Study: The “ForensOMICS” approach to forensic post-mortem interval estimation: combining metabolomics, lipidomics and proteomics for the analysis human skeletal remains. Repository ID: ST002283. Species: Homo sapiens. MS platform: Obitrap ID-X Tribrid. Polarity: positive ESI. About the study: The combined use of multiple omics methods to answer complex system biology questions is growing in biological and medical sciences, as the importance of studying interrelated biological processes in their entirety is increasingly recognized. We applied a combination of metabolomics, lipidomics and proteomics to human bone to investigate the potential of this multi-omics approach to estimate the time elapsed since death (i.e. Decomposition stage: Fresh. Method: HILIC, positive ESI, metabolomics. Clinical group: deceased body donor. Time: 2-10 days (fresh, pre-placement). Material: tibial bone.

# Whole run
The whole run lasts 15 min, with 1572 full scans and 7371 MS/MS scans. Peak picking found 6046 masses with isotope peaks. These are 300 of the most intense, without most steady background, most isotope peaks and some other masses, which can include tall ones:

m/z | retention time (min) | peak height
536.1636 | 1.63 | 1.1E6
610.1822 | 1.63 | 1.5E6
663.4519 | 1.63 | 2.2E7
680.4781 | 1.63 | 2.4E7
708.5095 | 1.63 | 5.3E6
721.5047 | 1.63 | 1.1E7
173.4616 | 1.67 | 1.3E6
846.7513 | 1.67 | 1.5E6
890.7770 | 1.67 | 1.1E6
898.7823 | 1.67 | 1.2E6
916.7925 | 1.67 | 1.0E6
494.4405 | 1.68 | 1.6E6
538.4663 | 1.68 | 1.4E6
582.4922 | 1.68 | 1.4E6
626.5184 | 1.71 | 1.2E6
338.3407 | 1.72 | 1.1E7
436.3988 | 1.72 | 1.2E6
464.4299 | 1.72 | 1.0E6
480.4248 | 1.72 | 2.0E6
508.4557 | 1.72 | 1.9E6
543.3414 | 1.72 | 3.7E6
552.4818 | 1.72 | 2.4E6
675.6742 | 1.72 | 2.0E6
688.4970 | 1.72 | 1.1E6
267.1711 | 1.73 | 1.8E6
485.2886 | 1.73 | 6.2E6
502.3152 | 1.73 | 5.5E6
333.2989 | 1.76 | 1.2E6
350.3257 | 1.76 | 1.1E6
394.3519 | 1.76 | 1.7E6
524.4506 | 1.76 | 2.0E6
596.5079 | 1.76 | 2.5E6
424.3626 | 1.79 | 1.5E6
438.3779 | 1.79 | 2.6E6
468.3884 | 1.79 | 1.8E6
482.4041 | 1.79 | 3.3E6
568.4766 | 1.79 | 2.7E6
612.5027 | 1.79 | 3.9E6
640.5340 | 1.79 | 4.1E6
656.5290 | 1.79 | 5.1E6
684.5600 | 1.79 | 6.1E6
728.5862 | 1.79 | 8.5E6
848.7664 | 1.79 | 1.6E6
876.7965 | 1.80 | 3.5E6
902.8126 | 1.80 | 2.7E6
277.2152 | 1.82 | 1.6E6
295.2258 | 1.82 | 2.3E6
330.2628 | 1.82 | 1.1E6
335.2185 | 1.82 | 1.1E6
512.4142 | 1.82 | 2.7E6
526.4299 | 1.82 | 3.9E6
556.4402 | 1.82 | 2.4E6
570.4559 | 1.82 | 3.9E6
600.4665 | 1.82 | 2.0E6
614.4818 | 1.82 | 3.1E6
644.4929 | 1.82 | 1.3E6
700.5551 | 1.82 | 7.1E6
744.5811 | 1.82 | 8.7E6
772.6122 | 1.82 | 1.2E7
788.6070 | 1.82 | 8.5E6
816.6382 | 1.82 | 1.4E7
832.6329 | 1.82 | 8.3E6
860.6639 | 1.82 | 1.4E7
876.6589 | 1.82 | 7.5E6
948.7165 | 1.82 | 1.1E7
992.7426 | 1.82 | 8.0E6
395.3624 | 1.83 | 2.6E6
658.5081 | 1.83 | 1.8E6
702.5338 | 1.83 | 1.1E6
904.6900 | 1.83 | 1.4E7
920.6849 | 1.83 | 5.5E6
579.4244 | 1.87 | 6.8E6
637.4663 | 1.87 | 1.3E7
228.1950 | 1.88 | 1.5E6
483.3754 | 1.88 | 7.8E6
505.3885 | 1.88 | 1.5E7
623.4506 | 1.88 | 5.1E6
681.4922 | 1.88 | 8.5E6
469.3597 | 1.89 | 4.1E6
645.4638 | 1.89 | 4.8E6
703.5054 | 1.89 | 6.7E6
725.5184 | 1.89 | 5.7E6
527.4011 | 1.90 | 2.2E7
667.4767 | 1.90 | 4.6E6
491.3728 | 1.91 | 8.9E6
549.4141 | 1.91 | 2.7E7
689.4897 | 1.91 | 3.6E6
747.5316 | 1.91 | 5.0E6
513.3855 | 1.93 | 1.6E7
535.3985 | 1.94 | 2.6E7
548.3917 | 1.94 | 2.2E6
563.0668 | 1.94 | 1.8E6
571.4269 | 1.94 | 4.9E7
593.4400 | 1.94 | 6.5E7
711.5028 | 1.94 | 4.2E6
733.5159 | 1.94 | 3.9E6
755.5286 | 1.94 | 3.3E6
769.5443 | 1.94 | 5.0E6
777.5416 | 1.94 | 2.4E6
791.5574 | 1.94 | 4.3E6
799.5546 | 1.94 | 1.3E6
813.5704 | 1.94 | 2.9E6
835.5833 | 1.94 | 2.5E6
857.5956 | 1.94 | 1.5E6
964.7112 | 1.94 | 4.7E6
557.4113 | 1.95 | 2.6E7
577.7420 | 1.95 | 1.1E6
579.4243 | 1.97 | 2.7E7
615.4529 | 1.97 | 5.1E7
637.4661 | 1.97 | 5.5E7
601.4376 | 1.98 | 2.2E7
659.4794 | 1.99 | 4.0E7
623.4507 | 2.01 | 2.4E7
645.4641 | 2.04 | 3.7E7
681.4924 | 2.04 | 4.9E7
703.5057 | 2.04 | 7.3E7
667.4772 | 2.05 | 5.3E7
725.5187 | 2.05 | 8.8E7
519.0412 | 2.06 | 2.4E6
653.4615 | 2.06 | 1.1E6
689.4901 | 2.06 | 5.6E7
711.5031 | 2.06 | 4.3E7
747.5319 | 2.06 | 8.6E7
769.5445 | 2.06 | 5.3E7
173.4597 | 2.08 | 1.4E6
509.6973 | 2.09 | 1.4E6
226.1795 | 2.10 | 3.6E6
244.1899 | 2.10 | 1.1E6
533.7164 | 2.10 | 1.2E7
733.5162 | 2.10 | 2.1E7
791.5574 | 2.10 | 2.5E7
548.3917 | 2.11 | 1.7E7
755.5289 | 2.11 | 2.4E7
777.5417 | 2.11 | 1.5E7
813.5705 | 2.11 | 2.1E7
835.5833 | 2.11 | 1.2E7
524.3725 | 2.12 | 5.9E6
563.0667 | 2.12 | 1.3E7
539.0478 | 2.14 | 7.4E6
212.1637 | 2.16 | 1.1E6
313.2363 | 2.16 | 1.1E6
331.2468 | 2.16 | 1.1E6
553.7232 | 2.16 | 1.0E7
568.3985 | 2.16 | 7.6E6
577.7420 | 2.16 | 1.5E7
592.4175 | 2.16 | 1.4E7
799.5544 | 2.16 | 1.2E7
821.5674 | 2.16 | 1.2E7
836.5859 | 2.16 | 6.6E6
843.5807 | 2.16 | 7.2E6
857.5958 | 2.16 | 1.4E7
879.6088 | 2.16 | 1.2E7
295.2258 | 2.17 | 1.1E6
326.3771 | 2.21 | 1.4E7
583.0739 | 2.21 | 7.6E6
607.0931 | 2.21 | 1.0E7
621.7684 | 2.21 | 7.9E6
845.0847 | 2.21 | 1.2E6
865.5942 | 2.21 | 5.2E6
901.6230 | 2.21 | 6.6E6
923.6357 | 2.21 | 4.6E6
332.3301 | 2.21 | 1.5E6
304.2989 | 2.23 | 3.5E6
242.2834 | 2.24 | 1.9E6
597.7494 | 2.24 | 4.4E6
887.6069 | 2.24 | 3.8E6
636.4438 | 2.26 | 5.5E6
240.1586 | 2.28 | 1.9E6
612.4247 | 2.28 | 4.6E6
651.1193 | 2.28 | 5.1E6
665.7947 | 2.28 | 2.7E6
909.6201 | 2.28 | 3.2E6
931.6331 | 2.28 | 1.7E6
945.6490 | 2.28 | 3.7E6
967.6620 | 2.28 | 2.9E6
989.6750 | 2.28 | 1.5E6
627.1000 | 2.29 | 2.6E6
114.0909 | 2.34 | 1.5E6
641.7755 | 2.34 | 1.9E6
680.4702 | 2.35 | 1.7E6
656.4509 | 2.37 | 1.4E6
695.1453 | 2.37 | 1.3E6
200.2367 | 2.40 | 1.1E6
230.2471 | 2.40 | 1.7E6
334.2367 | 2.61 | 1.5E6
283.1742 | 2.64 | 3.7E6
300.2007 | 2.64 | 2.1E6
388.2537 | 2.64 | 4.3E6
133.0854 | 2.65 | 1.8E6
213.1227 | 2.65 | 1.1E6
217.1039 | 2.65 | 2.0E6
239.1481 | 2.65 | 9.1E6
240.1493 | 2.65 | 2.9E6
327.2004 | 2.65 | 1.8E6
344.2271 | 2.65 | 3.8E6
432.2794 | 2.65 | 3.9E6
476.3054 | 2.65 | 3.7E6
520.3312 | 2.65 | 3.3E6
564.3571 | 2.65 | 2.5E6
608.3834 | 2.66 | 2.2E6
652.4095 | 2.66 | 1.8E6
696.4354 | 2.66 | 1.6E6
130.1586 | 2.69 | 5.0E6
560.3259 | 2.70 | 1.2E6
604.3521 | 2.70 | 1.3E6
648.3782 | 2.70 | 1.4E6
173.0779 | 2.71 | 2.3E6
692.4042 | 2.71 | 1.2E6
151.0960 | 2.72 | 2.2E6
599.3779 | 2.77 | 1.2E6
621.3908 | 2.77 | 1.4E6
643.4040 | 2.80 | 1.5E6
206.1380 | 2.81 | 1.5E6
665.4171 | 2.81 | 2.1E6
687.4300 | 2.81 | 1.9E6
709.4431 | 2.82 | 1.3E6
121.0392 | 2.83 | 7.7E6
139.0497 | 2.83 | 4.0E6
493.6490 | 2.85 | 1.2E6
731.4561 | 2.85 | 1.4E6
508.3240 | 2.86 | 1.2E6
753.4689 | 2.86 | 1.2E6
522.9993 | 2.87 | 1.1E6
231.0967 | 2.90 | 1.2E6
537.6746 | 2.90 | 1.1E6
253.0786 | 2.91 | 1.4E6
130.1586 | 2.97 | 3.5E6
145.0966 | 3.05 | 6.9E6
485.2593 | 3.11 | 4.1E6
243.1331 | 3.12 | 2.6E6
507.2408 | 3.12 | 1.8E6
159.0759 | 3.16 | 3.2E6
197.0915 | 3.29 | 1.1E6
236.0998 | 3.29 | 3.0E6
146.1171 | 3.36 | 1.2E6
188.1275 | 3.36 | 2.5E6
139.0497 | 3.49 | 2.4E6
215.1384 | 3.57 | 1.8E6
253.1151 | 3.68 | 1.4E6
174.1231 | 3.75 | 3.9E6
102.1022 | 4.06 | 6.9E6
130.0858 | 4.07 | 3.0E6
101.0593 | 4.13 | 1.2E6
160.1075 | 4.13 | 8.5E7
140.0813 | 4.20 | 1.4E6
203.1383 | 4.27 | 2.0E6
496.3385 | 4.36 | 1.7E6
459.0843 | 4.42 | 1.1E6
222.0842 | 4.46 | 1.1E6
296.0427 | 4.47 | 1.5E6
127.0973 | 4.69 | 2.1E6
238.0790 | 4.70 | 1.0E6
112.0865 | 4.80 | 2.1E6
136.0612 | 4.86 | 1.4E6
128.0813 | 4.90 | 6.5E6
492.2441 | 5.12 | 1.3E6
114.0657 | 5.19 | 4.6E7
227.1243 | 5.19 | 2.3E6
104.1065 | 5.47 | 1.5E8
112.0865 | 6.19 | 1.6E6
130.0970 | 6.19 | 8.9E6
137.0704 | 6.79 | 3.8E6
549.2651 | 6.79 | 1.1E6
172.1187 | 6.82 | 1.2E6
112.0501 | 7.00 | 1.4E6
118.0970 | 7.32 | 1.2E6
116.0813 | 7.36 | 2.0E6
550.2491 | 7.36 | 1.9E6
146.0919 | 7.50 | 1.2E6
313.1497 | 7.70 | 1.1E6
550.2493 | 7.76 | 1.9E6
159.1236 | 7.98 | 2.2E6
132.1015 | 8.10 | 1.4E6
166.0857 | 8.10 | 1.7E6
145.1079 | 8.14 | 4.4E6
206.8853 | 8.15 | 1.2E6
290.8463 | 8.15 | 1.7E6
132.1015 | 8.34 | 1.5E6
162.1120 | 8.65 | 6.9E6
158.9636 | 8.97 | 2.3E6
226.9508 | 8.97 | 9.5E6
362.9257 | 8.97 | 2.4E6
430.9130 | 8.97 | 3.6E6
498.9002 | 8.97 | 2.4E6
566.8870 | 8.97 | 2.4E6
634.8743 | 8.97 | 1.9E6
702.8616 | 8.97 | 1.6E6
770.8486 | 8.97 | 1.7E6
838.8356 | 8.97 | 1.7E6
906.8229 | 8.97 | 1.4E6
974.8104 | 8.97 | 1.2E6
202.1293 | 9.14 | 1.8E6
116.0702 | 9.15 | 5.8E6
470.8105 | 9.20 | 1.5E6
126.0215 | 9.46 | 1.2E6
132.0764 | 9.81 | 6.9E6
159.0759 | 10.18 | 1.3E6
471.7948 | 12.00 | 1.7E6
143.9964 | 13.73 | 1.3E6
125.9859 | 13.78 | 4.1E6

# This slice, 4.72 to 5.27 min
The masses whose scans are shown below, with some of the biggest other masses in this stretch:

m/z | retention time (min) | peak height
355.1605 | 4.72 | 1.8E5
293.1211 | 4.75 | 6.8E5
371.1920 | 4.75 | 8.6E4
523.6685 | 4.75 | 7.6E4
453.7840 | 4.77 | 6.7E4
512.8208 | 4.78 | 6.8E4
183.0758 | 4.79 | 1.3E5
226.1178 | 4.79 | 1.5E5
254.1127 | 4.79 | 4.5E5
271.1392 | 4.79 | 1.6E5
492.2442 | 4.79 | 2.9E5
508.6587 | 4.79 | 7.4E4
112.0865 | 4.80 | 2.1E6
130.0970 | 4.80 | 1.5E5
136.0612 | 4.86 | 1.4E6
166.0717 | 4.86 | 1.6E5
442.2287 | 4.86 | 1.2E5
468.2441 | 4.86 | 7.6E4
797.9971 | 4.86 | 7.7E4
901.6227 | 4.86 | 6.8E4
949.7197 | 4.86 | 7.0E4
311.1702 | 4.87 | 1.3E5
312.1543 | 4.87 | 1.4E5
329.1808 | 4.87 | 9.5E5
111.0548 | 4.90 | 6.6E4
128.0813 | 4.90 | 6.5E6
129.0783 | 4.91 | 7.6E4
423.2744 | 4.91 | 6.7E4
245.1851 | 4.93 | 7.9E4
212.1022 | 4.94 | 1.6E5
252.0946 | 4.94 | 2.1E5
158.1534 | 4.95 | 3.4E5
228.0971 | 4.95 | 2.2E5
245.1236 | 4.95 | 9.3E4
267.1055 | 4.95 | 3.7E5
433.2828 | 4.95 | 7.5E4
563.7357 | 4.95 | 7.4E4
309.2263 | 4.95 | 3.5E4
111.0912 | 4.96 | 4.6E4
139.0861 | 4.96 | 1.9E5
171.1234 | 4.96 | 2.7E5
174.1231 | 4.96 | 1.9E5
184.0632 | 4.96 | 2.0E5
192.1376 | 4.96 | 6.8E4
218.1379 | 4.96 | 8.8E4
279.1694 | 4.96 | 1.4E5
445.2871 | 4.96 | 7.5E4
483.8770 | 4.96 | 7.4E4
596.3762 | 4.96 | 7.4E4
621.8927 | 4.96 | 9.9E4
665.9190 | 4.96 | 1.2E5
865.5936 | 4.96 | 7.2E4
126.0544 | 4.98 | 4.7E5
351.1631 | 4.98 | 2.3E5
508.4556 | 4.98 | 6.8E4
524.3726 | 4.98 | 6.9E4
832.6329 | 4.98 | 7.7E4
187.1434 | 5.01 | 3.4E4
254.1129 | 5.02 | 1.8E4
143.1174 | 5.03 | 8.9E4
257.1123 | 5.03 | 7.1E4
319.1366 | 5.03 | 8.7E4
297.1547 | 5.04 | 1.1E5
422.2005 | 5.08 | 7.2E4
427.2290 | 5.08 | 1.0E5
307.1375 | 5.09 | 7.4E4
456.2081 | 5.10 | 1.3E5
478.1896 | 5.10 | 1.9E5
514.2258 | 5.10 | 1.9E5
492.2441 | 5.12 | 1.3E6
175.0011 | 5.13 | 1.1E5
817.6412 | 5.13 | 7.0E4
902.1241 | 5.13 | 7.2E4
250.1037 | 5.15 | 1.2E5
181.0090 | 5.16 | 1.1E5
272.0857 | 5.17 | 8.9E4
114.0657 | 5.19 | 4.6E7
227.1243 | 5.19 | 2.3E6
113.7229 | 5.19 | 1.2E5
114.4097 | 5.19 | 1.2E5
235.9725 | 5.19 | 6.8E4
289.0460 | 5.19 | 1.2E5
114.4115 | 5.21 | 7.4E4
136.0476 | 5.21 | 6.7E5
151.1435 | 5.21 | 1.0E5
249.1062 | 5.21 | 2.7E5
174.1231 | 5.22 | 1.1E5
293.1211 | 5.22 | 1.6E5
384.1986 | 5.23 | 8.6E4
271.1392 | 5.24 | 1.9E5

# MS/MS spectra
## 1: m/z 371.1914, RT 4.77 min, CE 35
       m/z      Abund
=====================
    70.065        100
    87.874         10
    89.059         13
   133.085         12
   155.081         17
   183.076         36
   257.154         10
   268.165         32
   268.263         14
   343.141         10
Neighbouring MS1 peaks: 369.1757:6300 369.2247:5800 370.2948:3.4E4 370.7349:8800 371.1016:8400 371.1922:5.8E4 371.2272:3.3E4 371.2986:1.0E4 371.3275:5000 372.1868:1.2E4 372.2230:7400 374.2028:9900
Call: Best ion formula, uncertain: C16H27N4O6+. This ion alone may not settle the call. The spectrum may be mixed.
Peak formulas, by exact mass:
- 70.065: C4H8N+
- 89.059: C4H9O2+
- 133.085: C6H13O3+
- 155.081: C7H11N2O2+
- 183.076: C8H11N2O3+
- 268.165: C13H22N3O3+

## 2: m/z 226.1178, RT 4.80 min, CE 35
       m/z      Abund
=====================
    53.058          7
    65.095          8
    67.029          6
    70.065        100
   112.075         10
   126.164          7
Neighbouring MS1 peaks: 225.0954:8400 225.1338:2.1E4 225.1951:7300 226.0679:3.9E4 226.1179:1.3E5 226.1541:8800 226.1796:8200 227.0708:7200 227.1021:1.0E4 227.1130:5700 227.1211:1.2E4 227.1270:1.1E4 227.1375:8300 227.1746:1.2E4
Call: Best ion formula, uncertain: C10H16N3O3+.
Peak formulas, by exact mass:
- 67.029: C3H3N2+
- 70.065: C4H8N+
- 112.075: C6H10NO+

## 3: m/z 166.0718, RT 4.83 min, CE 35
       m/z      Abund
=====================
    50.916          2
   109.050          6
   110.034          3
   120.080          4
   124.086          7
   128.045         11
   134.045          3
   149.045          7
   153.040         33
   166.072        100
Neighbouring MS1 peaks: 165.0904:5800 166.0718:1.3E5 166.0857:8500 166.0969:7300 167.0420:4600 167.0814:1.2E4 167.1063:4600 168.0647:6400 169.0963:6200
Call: C6H8N5O+; most likely C6H7N5O as [M+H]+. No structure assigned.

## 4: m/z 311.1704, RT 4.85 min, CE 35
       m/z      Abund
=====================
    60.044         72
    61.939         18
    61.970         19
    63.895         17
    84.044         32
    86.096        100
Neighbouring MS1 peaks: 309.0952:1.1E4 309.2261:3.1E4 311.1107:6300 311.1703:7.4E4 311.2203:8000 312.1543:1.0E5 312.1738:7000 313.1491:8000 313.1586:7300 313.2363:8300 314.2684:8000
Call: Best ion formula, uncertain: C14H23N4O4+.
Peak formulas, by exact mass:
- 60.044: C2H6NO+
- 84.044: C4H6NO+
- 86.096: C5H12N+

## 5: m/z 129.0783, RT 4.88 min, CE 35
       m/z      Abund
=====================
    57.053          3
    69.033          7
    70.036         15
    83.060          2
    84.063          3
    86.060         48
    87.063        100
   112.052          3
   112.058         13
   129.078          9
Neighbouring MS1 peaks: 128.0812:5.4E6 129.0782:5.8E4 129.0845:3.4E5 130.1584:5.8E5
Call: Unknown. The spectrum may be mixed.

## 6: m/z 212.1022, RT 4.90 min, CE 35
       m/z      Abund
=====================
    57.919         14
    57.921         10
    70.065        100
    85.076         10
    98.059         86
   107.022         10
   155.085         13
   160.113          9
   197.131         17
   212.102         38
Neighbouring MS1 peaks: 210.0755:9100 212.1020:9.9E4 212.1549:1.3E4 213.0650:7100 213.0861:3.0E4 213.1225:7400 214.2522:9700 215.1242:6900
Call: C9H14N3O3+; most likely C9H13N3O3 as [M+H]+. No structure assigned. This scan alone may not settle the call.
Peak formulas, by exact mass:
- 70.065: C4H8N+
- 85.076: C4H9N2+
- 98.059: C5H8NO+
- 107.022: C5H3N2O+
- 212.102: C9H14N3O3+ precursor

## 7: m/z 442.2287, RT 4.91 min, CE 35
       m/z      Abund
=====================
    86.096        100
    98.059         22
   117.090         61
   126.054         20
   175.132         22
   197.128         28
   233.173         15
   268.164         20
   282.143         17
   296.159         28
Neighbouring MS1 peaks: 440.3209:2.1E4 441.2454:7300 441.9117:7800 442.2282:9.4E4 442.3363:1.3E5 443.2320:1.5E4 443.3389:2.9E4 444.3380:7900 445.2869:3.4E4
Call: Unknown. The spectrum may be mixed.

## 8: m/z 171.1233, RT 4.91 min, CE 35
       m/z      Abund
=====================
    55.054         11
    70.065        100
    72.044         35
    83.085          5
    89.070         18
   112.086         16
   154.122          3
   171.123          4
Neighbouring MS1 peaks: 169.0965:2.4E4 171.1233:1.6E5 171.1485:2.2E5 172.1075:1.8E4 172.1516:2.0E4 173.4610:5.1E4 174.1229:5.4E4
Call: C7H15N4O+; most likely C7H14N4O as [M+H]+. No structure assigned. The spectrum may be mixed.
Structure candidates for C7H14N4O [M+H]+, most likely first:
- CC(=O)NC1CCCN1C(=N)N (in silico), p=0.14
- CC(=O)NCCC1CN=C(N)N1, p=0.06
- CNC(=O)C1CCCN1C(=N)N (in silico), p=0.03
- N=C(N)N1CCCC1CC(N)=O (in silico), p=0.03
- none of these, p=0.74
Peak formulas, by exact mass:
- 55.054: C4H7+
- 70.065: C4H8N+
- 72.044: C3H6NO+
- 89.070: C3H9N2O+
- 112.086: C5H10N3+
- 171.123: C7H15N4O+ precursor

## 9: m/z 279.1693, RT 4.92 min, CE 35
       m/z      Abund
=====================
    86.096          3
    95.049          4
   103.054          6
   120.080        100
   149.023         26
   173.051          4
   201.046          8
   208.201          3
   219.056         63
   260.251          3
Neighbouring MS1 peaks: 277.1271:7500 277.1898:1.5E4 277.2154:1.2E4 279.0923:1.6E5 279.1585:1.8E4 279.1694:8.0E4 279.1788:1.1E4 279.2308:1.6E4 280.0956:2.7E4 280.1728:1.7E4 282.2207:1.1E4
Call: Best ion formula, uncertain: C15H23N2O3+. The spectrum may be mixed.
Peak formulas, by exact mass:
- 103.054: C8H7+
- 120.080: C8H10N+
- 149.023: C8H5O3+

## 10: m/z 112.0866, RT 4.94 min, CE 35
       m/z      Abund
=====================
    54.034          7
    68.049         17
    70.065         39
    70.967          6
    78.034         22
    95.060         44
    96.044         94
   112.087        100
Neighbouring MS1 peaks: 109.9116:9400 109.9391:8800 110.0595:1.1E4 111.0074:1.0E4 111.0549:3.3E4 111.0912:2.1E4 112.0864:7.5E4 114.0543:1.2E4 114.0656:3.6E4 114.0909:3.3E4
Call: Ion formula C5H10N3+; adduct and structure open. May be an in-source fragment.

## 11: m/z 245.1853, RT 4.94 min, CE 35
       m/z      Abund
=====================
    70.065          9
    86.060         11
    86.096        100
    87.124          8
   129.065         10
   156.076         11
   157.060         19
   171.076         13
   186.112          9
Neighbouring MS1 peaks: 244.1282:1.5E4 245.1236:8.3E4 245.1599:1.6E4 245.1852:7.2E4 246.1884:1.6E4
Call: Best ion formula, uncertain: C12H25N2O3+. Likely class: Carboxylic acids and derivatives. The spectrum may be mixed.
Peak formulas, by exact mass:
- 70.065: C4H8N+
- 86.060: C4H8NO+
- 86.096: C5H12N+
- 129.065: C5H9N2O2+
- 186.112: C9H16NO3+

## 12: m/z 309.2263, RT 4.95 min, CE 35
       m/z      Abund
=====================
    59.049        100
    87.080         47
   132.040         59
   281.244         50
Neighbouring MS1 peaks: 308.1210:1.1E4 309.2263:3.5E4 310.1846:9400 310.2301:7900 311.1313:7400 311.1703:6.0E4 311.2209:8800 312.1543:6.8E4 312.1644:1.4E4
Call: [M+H]+ of C15H32O6; best candidate, uncertain: PPG (5), CC(O)COC(C)COC(C)COC(C)COC(C)CO.
Structure candidates for C15H32O6 [M+H]+, most likely first:
- PPG (5), CC(O)COC(C)COC(C)COC(C)COC(C)CO, p=0.51
- none of these, p=0.49
Peak formulas, by exact mass:
- 59.049: C3H7O+
- 87.080: C5H11O+

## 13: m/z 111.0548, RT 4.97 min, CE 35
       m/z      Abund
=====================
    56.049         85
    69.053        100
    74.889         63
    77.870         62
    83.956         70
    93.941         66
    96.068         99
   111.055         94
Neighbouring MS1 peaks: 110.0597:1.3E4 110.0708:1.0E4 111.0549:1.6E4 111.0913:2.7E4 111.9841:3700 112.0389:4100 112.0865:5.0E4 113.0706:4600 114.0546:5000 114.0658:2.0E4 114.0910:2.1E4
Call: Ion formula C5H7N2O+; adduct and structure open. This scan alone may not settle the call. The spectrum may be mixed.

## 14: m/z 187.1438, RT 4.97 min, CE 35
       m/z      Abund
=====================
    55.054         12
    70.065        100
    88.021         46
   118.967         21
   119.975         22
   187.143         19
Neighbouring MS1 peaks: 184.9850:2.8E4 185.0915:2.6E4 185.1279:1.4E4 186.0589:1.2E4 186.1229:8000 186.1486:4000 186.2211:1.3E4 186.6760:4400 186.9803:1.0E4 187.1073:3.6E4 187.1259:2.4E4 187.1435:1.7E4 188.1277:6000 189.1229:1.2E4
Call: C9H19N2O2+; most likely C9H18N2O2 as [M+H]+. No structure assigned. The spectrum may be mixed.
Peak formulas, by exact mass:
- 55.054: C4H7+
- 70.065: C4H8N+
- 187.143: C9H19N2O2+ precursor

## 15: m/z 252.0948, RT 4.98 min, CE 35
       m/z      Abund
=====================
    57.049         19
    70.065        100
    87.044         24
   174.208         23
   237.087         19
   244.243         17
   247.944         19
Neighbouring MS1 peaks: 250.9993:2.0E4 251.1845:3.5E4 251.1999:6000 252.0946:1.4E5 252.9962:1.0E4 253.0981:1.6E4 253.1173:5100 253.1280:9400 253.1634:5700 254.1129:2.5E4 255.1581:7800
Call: Tentative formulas, best first: C9H15N3NaO4+, score 0.13.

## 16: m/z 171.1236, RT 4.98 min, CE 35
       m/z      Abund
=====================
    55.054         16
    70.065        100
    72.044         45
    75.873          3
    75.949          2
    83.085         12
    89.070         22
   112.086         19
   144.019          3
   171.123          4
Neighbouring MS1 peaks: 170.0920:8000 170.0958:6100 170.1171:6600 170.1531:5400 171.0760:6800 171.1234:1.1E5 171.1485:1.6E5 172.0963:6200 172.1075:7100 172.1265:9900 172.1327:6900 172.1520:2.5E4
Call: C7H15N4O+; most likely C7H14N4O as [M+H]+. No structure assigned. The spectrum may be mixed.
Structure candidates for C7H14N4O [M+H]+, most likely first:
- CC(=O)NC1CCCN1C(=N)N (in silico), p=0.14
- CC(=O)NCCC1CN=C(N)N1, p=0.06
- CNC(=O)C1CCCN1C(=N)N (in silico), p=0.03
- N=C(N)N1CCCC1CC(N)=O (in silico), p=0.03
- none of these, p=0.74
Peak formulas, by exact mass:
- 55.054: C4H7+
- 70.065: C4H8N+
- 72.044: C3H6NO+
- 89.070: C3H9N2O+
- 112.086: C5H10N3+
- 171.123: C7H15N4O+ precursor

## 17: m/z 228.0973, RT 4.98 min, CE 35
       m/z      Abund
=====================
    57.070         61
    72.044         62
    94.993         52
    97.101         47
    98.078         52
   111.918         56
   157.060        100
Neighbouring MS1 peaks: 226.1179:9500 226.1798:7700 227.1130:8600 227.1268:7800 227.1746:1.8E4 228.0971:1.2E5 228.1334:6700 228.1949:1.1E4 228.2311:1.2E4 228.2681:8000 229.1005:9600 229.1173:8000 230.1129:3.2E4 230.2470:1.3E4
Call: Best ion formula, uncertain: C9H14N3O4+.
Peak formulas, by exact mass:
- 57.070: C4H9+
- 72.044: C3H6NO+
- 97.101: C7H13+
- 157.060: C6H9N2O3+

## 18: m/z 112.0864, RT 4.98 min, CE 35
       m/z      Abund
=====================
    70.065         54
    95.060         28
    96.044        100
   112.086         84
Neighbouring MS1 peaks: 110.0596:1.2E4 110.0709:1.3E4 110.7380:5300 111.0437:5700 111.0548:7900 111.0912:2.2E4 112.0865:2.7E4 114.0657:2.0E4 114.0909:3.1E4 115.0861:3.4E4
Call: Ion formula C5H10N3+; adduct and structure open. May be an in-source fragment.

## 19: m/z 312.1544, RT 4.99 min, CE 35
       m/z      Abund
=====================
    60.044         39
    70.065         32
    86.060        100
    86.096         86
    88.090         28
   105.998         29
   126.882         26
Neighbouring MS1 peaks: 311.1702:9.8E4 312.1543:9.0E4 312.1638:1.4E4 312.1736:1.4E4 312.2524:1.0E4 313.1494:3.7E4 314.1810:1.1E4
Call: Best ion formula, uncertain: C14H22N3O5+.
Peak formulas, by exact mass:
- 60.044: C2H6NO+
- 70.065: C4H8N+
- 86.060: C4H8NO+
- 86.096: C5H12N+

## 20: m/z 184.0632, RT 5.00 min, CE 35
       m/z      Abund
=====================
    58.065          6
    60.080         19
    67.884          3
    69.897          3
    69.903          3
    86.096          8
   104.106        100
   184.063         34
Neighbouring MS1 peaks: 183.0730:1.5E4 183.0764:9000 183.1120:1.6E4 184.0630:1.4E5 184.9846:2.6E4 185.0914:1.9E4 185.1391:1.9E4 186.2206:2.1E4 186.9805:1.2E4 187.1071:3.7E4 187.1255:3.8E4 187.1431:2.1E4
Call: Ion formula C5H14NO4S+; adduct and structure open. Likely class: Organic sulfuric acids and derivatives.
Peak formulas, by exact mass:
- 58.065: C3H8N+
- 60.080: C3H10N+
- 86.096: C5H12N+
- 104.106: C5H14NO+
- 184.063: C5H14NO4S+ precursor

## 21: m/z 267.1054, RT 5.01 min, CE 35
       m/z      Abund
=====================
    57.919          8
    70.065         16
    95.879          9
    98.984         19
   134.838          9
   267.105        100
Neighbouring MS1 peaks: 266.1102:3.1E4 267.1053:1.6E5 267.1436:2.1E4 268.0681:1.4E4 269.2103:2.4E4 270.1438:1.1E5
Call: Best ion formula, uncertain: C9H16N4NaO4+. Likely class: Carboxylic acids and derivatives. This ion alone may not settle the call.
Peak formulas, by exact mass:
- 70.065: C4H8N+
- 267.105: C9H16N4NaO4+ precursor

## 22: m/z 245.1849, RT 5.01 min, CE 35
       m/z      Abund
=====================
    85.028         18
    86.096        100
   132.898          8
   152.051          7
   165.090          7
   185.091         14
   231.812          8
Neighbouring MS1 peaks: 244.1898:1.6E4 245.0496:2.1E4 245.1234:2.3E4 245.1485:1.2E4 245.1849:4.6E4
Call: C12H25N2O3+; most likely C12H24N2O3 as [M+H]+. No structure assigned. Likely class: Carboxylic acids and derivatives. The spectrum may be mixed.
Structure candidates for C12H24N2O3 [M+H]+, most likely first:
- Leucylleucine, CC(C)CC(N)C(=O)NC(CC(C)C)C(=O)O, p=0.35
- none of these, p=0.65
Peak formulas, by exact mass:
- 85.028: C4H5O2+
- 86.096: C5H12N+

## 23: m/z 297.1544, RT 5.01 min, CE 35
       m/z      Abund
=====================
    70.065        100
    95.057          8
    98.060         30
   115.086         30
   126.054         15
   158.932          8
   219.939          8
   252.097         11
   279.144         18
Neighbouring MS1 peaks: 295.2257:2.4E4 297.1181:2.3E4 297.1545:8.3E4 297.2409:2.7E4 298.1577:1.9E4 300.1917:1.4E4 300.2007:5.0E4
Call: C13H21N4O4+; most likely C13H20N4O4 as [M+H]+. No structure assigned.
Structure candidates for C13H20N4O4 [M+H]+, most likely first:
- NC(=O)C1CCCN1C(=O)CNC(=O)C1CCCN1C=O (in silico), p=0.13
- CC(NC(=O)C1CCC(=O)N1)C(=O)N1CCCC1C(N)=O, p=0.04
- none of these, p=0.83
Peak formulas, by exact mass:
- 70.065: C4H8N+
- 98.060: C5H8NO+
- 115.086: C5H11N2O+
- 126.054: C6H8NO2+
- 252.097: C11H14N3O4+
- 279.144: C13H19N4O3+

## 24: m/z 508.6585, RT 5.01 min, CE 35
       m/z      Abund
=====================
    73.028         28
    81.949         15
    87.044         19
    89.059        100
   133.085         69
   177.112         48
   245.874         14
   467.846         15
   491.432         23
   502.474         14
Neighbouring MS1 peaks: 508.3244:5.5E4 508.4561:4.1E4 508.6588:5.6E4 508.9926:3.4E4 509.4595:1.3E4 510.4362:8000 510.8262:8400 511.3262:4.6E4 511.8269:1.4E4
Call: Unassigned. The spectrum may be mixed.

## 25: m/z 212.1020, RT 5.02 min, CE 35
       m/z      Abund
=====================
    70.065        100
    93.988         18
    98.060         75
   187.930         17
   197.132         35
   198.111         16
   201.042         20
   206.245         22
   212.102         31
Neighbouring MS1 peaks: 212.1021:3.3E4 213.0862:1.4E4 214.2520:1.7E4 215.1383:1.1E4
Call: Ion formula C9H14N3O3+; adduct and structure open. This scan alone may not settle the call.
Peak formulas, by exact mass:
- 70.065: C4H8N+
- 98.060: C5H8NO+
- 212.102: C9H14N3O3+ precursor

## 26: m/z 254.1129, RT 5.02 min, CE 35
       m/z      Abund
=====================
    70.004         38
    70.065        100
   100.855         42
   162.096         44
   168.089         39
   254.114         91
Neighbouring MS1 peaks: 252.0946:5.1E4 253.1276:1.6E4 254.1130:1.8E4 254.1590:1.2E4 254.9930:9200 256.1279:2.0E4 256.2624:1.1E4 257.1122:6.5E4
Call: Ion formula C11H16N3O4+; adduct and structure open. This scan alone may not settle the call.
Peak formulas, by exact mass:
- 70.065: C4H8N+
- 168.089: C8H12N2O2+•
- 254.114: C11H16N3O4+ precursor

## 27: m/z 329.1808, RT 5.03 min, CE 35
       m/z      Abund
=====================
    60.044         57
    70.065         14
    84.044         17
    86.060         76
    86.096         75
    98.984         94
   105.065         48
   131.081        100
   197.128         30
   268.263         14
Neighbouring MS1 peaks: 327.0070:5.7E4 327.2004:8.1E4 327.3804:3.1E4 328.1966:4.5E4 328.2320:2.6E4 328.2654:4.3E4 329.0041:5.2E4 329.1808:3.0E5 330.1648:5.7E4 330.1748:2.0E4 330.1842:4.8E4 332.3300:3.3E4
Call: C14H25N4O5+; most likely C14H24N4O5 as [M+H]+. No structure assigned.
Peak formulas, by exact mass:
- 60.044: C2H6NO+
- 70.065: C4H8N+
- 84.044: C4H6NO+
- 86.060: C4H8NO+
- 86.096: C5H12N+
- 105.065: C3H9N2O2+
- 131.081: C5H11N2O2+
- 197.128: C10H17N2O2+

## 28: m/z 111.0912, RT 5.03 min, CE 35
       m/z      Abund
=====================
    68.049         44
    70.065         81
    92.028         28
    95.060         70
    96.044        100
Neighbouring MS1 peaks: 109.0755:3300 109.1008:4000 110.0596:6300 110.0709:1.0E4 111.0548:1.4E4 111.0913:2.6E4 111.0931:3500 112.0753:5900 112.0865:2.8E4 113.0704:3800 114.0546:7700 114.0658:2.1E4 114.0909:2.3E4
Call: Ion formula C6H11N2+; adduct and structure open.
Peak formulas, by exact mass:
- 68.049: C4H6N+
- 70.065: C4H8N+
- 95.060: C5H7N2+

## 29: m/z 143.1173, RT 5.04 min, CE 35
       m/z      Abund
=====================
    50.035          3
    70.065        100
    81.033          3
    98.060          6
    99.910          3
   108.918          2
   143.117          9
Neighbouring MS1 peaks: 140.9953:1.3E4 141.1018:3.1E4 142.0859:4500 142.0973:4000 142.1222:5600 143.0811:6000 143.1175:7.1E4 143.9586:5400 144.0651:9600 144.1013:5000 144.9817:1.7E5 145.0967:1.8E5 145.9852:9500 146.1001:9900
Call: C7H15N2O+; most likely C7H14N2O as [M+H]+. No structure assigned.
Structure candidates for C7H14N2O [M+H]+, most likely first:
- N,N-dimethylpyrrolidine-2-carboxamide, CN(C)C(=O)C1CCCN1, p=0.20
- none of these, p=0.80
Peak formulas, by exact mass:
- 70.065: C4H8N+
- 98.060: C5H8NO+
- 143.117: C7H15N2O+ precursor

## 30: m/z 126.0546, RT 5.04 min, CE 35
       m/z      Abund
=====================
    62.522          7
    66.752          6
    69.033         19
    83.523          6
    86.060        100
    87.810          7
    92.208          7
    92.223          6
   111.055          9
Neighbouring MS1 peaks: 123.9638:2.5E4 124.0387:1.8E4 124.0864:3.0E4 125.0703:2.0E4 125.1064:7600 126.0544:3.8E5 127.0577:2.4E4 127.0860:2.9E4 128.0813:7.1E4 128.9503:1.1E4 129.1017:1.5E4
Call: Ion formula C6H8NO2+; adduct and structure open.
Structure candidates for C6H7NO2 [M+H]+, most likely first:
- 1-(2-oxoethenyl)pyrrolidin-2-one, O=C=CN1CCCC1=O, p=0.11
- none of these, p=0.89
Peak formulas, by exact mass:
- 69.033: C4H5O+

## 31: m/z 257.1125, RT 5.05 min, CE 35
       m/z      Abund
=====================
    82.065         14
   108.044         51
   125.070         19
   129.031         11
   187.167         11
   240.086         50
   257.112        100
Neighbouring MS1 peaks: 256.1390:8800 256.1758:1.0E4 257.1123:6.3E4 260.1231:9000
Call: [M+H]+ of C11H16N2O5; best candidate, uncertain: 1-(beta-Ribofuranosyl)-1,4-dihydronicotinamide, NC(=O)C1=CN(C2OC(CO)C(O)C2O)C=CC1.
Structure candidates for C11H16N2O5 [M+H]+, most likely first:
- 1-(beta-Ribofuranosyl)-1,4-dihydronicotinamide, NC(=O)C1=CN(C2OC(CO)C(O)C2O)C=CC1, p=0.56
- NC(=O)C1=CN(C2(O)COC(CO)C2O)C=CC1, p=0.03
- none of these, p=0.41
Peak formulas, by exact mass:
- 82.065: C5H8N+
- 108.044: C6H6NO+
- 125.070: C6H9N2O+
- 240.086: C11H14NO5+
- 257.112: C11H17N2O5+ precursor

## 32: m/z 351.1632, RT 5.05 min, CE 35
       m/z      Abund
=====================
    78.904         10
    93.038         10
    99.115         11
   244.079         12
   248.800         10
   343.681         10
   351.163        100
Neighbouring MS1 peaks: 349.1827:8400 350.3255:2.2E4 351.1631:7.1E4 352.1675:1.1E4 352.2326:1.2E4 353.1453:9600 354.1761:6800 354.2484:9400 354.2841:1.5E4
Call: Ion formula C14H24N4NaO5+; adduct and structure open. This ion alone may not settle the call.

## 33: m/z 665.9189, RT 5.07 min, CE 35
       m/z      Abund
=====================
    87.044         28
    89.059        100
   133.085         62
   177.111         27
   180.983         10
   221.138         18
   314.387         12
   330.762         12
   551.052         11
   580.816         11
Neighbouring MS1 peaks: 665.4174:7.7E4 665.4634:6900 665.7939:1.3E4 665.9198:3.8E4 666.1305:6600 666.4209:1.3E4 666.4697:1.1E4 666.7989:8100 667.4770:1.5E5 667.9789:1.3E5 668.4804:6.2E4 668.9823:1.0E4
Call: Not annotated. The spectrum may be mixed.

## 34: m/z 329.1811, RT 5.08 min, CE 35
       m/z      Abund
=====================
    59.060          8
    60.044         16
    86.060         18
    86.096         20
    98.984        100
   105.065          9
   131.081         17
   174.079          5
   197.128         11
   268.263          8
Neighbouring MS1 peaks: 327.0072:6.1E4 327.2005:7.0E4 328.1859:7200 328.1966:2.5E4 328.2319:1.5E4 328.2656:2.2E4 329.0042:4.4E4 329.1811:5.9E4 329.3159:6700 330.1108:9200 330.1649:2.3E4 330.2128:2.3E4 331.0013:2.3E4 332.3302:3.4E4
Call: Ion formula C14H25N4O5+; adduct and structure open. This scan alone may not settle the call. Some main peaks are unassigned, so the spectrum may be mixed.

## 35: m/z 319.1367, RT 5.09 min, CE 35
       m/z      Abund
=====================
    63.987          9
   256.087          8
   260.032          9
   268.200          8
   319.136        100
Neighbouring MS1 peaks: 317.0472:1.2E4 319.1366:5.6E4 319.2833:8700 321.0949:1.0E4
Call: Elutes with scan 23, and the two masses fit one molecule, C13H20N4O4, as [M+H]+ there and [M+Na]+ here. That would make the ion C13H20N4NaO4+.

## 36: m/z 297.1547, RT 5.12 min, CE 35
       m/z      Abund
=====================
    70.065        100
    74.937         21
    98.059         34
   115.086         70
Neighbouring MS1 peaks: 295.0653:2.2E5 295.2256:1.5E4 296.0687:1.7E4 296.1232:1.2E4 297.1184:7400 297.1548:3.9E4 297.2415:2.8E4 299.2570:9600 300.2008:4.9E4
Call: Best ion formula, uncertain: C13H21N4O4+.
Peak formulas, by exact mass:
- 70.065: C4H8N+
- 98.059: C5H8NO+
- 115.086: C5H11N2O+

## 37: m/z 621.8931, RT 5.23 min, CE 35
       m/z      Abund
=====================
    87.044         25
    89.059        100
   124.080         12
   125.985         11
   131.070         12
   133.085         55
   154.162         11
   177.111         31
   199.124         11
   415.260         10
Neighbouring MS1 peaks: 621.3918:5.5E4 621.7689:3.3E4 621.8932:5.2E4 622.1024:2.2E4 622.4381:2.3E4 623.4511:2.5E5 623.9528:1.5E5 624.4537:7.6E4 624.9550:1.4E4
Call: No confident match or formula. The spectrum may be mixed.

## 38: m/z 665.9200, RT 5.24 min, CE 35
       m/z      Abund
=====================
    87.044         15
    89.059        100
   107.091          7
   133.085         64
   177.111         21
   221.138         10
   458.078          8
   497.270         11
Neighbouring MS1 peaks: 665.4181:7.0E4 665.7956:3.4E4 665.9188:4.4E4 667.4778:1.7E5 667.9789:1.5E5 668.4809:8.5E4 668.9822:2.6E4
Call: Unknown. The spectrum may be mixed.

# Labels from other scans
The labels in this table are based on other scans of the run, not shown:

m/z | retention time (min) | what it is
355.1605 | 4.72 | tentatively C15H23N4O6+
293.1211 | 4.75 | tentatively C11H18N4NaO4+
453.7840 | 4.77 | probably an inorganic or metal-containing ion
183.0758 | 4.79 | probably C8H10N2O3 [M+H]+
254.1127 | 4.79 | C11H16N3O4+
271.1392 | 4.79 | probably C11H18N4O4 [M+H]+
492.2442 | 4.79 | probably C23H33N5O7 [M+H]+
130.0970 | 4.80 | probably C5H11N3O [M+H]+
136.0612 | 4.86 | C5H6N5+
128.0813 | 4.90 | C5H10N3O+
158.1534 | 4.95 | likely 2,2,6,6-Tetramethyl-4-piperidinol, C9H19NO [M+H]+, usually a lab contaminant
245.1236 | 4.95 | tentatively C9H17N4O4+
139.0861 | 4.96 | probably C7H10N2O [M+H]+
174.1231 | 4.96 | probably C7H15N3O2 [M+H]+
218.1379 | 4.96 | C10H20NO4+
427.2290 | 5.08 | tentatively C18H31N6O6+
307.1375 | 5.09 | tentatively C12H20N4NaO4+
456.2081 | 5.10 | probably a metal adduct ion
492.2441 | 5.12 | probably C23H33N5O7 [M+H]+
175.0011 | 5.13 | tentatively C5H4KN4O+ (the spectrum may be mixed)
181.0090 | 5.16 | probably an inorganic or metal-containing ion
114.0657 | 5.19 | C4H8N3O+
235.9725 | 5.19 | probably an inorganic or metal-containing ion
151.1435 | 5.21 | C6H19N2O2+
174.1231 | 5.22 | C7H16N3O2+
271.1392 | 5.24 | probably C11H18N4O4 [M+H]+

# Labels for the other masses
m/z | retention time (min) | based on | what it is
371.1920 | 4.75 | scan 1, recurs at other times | tentatively C16H27N4O6+ (the spectrum may be mixed) (perhaps background, or a peak's tail)
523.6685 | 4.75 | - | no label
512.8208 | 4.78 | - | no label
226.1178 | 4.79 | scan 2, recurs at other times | tentatively C10H16N3O3+ (perhaps background, or a peak's tail)
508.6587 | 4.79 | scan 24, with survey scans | probably an isotope peak of 508.3242
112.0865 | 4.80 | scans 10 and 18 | probably C5H10N3+
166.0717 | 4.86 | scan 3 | probably C6H7N5O [M+H]+
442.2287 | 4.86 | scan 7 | no label
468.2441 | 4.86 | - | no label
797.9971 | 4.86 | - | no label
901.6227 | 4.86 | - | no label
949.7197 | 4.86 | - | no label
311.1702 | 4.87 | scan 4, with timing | probably [M+H-H2O]+ of the molecule that gives 329.1808 (C14H24N4O5)
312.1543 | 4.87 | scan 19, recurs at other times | tentatively C14H22N3O5+ (perhaps background, or a peak's tail)
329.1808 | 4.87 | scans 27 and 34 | probably C14H24N4O5 [M+H]+
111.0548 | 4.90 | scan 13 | probably C5H7N2O+ (the spectrum may be mixed)
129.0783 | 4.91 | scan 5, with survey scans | probably an isotope peak of 128.0813
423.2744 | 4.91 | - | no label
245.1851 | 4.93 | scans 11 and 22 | probably C12H24N2O3 [M+H]+ (the spectrum may be mixed)
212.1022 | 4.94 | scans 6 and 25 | probably C9H13N3O3 [M+H]+
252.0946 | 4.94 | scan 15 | no label
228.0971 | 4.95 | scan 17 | tentatively C9H14N3O4+
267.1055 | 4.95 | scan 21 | tentatively C9H16N4NaO4+
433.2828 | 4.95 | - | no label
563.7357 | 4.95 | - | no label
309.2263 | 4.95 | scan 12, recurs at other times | tentatively PPG (5), C15H32O6 [M+H]+, usually a lab contaminant (perhaps background, or a peak's tail)
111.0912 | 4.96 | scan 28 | C6H11N2+
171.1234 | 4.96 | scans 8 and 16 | probably C7H14N4O [M+H]+ (the spectrum may be mixed)
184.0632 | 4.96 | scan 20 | C5H14NO4S+
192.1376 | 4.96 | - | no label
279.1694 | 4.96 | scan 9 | tentatively C15H23N2O3+ (the spectrum may be mixed)
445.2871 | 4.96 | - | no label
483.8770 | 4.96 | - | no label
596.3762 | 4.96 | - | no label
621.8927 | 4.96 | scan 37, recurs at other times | no label (perhaps background, or a peak's tail)
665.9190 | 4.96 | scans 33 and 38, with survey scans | probably an isotope peak of 665.4173
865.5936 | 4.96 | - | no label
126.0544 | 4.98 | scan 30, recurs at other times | C6H8NO2+ (perhaps background, or a peak's tail)
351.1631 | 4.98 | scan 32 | probably C14H24N4NaO5+
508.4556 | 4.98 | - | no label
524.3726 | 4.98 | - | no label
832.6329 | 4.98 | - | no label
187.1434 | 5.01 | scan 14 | probably C9H18N2O2 [M+H]+ (the spectrum may be mixed)
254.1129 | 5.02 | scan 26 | probably C11H16N3O4+
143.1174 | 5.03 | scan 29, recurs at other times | probably C7H14N2O [M+H]+ (perhaps background, or a peak's tail)
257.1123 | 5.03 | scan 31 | tentatively 1-(beta-Ribofuranosyl)-1,4-dihydronicotinamide, C11H16N2O5 [M+H]+
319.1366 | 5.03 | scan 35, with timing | probably [M+Na]+ of the molecule that gives 297.1547 (C13H20N4O4)
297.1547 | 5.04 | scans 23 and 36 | probably C13H20N4O4 [M+H]+
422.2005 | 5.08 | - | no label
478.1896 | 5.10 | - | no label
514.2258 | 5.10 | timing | probably [M+Na]+ of the molecule that gives 492.2441 (C23H33N5O7)
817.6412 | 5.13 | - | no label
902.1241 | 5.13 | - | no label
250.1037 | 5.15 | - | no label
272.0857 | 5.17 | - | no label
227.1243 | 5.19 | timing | probably [2M+H]+ of the molecule that gives 114.0657 (C4H7N3O)
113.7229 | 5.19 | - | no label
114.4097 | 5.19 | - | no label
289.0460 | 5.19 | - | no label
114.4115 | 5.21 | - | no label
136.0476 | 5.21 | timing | probably [M+Na]+ of the molecule that gives 114.0657 (C4H7N3O)
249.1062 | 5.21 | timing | probably [2M+Na]+ of the molecule that gives 114.0657 (C4H7N3O)
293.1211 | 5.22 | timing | probably [M+Na]+ of the molecule that gives 271.1392 (C11H18N4O4)
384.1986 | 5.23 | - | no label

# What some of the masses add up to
- At 4.87 min, 2 masses probably come from one molecule, C14H24N4O5: 329.1808 [M+H]+ and 311.1702 [M+H-H2O]+.
- At 5.04 min, 2 masses probably come from one molecule, C13H20N4O4: 297.1547 [M+H]+ and 319.1366 [M+Na]+.
- At 5.12 min, 2 masses probably come from one molecule, C23H33N5O7: 492.2441 [M+H]+ and 514.2258 [M+Na]+.
- At 5.19 min, 4 masses probably come from one molecule, C4H7N3O: 114.0657 [M+H]+, 136.0476 [M+Na]+, 227.1243 [2M+H]+ and 249.1062 [2M+Na]+.
- At 5.24 min, 2 masses probably come from one molecule, C11H18N4O4: 271.1392 [M+H]+ and 293.1211 [M+Na]+.